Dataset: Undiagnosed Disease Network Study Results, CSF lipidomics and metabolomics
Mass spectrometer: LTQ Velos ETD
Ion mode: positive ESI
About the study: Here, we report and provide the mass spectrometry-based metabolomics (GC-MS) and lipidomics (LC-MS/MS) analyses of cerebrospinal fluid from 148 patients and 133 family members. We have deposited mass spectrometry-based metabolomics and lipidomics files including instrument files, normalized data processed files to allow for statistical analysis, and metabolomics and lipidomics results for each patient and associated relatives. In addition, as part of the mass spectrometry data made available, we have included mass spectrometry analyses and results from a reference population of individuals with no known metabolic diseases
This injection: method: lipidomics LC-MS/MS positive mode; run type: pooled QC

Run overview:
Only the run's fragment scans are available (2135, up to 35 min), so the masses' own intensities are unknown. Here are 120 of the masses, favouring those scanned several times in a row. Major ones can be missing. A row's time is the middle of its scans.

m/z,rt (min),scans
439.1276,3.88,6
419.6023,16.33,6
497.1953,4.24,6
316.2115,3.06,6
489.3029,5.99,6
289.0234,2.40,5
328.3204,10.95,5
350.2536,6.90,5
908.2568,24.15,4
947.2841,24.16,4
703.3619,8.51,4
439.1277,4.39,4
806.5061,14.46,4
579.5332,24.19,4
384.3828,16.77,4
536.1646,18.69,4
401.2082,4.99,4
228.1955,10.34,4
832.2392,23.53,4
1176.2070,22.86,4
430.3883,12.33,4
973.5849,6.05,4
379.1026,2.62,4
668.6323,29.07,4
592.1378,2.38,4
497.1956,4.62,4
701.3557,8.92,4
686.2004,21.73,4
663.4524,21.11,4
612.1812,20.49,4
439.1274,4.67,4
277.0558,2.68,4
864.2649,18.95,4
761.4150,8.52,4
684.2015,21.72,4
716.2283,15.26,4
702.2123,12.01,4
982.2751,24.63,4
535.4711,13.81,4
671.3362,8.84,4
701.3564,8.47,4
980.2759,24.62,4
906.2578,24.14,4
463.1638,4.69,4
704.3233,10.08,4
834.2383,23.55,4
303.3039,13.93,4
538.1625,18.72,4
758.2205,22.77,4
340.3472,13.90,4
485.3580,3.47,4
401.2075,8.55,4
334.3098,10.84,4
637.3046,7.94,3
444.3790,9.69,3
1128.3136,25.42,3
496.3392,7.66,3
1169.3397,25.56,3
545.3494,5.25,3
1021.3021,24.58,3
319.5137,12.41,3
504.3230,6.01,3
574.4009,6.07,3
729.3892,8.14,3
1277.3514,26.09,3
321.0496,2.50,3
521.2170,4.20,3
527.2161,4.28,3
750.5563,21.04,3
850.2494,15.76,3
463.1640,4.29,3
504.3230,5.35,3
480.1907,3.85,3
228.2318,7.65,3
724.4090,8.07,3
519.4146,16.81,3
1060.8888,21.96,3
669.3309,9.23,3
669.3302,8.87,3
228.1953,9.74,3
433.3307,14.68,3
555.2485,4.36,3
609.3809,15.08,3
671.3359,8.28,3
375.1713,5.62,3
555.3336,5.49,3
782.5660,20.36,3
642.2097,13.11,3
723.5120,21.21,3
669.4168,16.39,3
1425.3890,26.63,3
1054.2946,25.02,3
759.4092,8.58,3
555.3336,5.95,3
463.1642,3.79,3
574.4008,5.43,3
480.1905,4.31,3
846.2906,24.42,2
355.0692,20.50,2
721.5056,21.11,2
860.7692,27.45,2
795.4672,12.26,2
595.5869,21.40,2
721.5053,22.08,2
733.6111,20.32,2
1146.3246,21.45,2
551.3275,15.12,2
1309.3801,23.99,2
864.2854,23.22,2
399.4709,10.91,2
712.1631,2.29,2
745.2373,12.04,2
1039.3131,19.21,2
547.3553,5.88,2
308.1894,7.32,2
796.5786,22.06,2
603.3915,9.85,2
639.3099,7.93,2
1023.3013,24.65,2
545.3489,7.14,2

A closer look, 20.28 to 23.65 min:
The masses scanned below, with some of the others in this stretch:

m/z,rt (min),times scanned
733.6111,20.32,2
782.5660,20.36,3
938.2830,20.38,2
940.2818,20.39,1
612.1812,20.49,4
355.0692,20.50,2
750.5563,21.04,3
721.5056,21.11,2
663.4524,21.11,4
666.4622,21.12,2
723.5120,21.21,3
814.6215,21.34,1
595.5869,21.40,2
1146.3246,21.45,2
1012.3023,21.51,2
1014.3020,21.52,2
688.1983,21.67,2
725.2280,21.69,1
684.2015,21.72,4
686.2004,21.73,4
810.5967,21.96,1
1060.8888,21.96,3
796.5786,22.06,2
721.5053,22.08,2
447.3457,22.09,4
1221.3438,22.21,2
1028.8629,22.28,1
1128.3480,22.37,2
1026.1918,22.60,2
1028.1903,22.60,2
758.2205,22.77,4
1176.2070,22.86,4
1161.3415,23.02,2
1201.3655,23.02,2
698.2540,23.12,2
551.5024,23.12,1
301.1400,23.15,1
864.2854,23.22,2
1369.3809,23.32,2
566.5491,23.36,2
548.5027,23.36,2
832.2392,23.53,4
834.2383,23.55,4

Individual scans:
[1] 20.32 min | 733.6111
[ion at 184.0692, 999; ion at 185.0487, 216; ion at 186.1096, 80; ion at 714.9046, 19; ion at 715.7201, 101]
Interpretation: Ion formula probably C42H86O7P+. A better scan would help confirm this.

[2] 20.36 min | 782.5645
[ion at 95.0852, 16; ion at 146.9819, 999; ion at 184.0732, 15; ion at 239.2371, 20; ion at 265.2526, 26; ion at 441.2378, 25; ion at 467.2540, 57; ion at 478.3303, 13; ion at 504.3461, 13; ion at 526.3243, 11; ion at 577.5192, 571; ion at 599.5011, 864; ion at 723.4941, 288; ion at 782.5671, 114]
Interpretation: [M+Na]+ of PC 34:1, C42H82NO8P.
Assigned peaks:
- 146.9819 = C2H5NaO4P+
- 467.2540 = C23H41NaO6P+
- 577.5192 = C37H69O4+
- 599.5011 = C37H68NaO4+
- 723.4941 = C39H73NaO8P+ (loss of C3H9N)
- 782.5671 = C42H82NNaO8P+ (precursor)

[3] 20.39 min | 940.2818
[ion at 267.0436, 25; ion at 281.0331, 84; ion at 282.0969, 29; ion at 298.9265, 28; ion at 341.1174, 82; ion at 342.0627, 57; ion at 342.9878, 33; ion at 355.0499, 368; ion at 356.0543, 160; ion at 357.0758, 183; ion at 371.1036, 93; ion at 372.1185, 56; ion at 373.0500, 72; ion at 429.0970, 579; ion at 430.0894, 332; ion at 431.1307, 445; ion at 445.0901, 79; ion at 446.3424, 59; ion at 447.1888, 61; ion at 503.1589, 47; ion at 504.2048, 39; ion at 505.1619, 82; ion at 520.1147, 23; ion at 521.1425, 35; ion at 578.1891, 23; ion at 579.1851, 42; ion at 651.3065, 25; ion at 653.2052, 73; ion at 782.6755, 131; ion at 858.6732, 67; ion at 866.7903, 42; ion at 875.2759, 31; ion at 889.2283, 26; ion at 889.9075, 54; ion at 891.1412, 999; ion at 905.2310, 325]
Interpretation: Reads as siloxane background ion. A better scan would help confirm this.

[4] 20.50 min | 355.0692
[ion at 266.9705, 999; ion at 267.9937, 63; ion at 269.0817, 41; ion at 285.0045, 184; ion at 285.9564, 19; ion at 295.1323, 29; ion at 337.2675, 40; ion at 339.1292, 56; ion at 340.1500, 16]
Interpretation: Reads as siloxane background ion. A better scan would help confirm this.

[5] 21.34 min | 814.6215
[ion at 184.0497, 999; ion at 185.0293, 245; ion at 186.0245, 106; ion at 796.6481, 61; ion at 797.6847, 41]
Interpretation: Ion formula probably C46H87NO8P+. What was isolated is the M+2 isotope of that ion.

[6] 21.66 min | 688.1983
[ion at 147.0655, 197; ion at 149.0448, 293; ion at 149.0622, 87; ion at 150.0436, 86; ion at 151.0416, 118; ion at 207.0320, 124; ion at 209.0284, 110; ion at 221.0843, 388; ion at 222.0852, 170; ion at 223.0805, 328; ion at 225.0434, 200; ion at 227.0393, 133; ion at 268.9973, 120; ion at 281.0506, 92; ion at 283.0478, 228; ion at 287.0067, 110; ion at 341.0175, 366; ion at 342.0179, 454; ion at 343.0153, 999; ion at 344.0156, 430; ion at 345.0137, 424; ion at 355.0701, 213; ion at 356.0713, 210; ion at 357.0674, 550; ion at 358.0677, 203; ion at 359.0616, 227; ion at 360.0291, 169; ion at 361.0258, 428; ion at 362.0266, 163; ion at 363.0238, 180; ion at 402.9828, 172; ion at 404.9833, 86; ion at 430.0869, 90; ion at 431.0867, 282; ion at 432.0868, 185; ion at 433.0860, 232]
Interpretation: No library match. No formula scored well. Low-mass fragments fit 149.0448 C5H9O5+, 147.0655 C6H11O4+.

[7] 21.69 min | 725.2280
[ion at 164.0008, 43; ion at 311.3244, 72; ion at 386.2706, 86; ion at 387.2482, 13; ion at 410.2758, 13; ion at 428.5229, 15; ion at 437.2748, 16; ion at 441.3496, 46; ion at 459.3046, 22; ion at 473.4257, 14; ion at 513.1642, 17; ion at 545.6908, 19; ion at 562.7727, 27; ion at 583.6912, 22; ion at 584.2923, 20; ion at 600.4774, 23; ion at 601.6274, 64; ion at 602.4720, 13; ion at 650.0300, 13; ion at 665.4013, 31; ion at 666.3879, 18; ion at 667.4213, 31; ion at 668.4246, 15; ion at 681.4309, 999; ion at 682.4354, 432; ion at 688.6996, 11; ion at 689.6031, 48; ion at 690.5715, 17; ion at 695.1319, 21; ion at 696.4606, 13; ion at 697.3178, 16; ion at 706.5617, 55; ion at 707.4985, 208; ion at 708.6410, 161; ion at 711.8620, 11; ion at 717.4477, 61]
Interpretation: Ion formula probably C33H41O18+. A better scan would help confirm this. Some main peaks are unassigned, so the spectrum may be mixed.

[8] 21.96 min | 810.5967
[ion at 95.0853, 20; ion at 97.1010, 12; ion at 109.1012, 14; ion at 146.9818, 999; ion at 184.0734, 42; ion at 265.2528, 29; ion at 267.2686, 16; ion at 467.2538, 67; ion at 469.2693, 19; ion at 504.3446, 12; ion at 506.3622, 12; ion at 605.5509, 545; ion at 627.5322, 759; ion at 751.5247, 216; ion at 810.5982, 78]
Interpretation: Composition C44H86NNaO8P+; not identified further. A better scan would help confirm this.
Assigned peaks:
- 146.9818 = C2H5NaO4P+
- 467.2538 = C23H41NaO6P+
- 605.5509 = C39H73O4+
- 627.5322 = C39H72NaO4+
- 751.5247 = C41H77NaO8P+ (loss of C3H9N)
- 810.5982 = C44H86NNaO8P+ (precursor)

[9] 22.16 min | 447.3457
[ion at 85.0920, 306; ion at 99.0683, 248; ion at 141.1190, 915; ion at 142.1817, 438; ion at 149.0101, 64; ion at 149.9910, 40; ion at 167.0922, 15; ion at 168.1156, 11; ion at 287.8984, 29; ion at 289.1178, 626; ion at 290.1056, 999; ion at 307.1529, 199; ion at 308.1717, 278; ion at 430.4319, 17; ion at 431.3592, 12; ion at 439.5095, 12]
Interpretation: Ion formula probably C28H47O4+. A better scan would help confirm this. Some main peaks are unassigned, so the spectrum may be mixed.

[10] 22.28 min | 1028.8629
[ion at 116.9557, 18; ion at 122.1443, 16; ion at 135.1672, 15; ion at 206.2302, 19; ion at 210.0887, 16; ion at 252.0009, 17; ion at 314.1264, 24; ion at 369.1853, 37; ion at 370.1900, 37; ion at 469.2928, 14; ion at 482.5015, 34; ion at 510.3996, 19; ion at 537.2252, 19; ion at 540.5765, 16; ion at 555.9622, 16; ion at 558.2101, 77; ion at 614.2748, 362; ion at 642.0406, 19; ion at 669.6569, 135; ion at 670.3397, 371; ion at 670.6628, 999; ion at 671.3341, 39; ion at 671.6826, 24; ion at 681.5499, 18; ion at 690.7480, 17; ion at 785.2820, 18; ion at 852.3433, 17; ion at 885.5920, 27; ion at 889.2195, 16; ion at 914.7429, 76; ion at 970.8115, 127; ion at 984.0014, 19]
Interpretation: Ion formula probably C67H114NO6+.
Assigned peaks:
- 670.6628 = C46H86O2+•

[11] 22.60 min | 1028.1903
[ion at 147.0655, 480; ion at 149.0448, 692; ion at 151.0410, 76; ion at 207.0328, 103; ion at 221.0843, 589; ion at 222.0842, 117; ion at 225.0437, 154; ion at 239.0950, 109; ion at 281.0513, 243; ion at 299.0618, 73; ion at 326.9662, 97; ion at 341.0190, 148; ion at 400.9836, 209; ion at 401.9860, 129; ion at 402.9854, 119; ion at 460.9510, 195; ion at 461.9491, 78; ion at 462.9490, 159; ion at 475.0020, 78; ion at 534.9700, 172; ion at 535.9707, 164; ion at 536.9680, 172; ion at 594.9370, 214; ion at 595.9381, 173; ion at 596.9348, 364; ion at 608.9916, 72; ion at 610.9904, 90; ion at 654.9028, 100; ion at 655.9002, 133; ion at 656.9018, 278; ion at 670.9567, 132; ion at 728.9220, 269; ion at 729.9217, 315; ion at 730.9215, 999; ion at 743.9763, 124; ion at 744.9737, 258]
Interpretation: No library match. No formula scored well. Low-mass fragments fit 149.0448 C5H9O5+, 147.0655 C6H11O4+.

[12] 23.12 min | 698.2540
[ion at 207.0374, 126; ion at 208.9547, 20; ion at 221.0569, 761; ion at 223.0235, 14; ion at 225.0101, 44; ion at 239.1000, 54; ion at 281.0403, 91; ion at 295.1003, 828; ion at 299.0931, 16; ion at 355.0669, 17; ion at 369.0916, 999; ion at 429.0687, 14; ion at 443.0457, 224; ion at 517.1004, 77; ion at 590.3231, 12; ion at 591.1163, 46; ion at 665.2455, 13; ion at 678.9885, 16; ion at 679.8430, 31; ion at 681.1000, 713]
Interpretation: Reads as siloxane background ion. A better scan would help confirm this.

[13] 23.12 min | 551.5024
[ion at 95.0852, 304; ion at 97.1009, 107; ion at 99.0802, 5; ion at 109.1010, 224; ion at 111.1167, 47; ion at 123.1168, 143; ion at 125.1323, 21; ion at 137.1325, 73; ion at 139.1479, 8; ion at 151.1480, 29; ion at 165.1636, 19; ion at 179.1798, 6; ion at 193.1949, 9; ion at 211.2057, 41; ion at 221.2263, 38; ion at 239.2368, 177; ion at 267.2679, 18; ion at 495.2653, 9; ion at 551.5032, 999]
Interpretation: Composition C35H67O4+; not identified further. Likely class: Glycerolipids.
Assigned peaks:
- 95.0852 = C7H11+
- 97.1009 = C7H13+
- 109.1010 = C8H13+
- 111.1167 = C8H15+
- 123.1168 = C9H15+
- 125.1323 = C9H17+
- 137.1325 = C10H17+
- 151.1480 = C11H19+
- 165.1636 = C12H21+
- 211.2057 = C14H27O+
- 221.2263 = C16H29+
- 239.2368 = C16H31O+
- 267.2679 = C18H35O+
- 551.5032 = C35H67O4+ (precursor)

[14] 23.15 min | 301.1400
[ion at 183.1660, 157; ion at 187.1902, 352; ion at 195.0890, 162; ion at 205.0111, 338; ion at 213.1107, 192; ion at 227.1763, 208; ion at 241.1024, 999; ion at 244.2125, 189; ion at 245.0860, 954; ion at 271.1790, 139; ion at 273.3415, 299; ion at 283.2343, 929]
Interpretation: Ion formula probably C16H22NaO4+. Another ion of the same compound would help confirm this.

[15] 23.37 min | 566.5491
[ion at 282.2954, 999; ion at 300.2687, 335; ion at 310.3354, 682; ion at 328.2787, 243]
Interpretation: Ion formula probably C36H72NO3+. Some main peaks are unassigned, so the spectrum may be mixed.

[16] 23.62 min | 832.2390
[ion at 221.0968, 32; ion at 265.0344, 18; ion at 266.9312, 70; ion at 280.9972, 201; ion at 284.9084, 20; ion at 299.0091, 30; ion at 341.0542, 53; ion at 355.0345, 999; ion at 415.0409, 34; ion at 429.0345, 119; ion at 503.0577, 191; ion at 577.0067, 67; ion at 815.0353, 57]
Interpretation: Reads as siloxane background ion. A better scan would help confirm this.

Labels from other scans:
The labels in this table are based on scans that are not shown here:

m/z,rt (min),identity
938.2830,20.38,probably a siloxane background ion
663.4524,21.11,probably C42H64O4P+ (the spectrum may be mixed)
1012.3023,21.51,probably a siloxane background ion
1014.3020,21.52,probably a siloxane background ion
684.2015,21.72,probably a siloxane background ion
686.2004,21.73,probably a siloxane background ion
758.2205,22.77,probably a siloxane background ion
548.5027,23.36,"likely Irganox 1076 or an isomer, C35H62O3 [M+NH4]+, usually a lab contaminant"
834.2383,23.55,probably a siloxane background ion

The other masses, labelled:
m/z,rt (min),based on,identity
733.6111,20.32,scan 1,tentatively C42H86O7P+
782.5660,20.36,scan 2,"PC 34:1, C42H82NO8P [M+Na]+"
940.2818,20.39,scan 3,probably a siloxane background ion
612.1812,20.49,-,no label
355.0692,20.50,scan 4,probably a siloxane background ion
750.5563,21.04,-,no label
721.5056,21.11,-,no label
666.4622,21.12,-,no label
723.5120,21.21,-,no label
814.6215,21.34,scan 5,perhaps an isotope peak of C46H87NO8P+
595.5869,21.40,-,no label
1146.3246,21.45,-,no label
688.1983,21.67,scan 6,no label
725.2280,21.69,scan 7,tentatively C33H41O18+ (the spectrum may be mixed)
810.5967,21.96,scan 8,probably C44H86NNaO8P+
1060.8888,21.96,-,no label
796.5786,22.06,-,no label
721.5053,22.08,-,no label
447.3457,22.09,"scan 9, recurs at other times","tentatively C28H47O4+ (the spectrum may be mixed) (perhaps background, or a peak's tail)"
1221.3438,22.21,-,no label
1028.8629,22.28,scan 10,tentatively C67H114NO6+
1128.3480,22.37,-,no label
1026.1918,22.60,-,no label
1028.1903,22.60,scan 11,no label
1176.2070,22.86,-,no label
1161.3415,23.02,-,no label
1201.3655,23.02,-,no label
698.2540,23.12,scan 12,probably a siloxane background ion
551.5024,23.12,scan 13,C35H67O4+
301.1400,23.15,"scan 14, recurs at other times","tentatively C16H22NaO4+ (perhaps background, or a peak's tail)"
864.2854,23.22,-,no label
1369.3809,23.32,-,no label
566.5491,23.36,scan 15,tentatively C36H72NO3+ (the spectrum may be mixed)
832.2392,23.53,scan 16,probably a siloxane background ion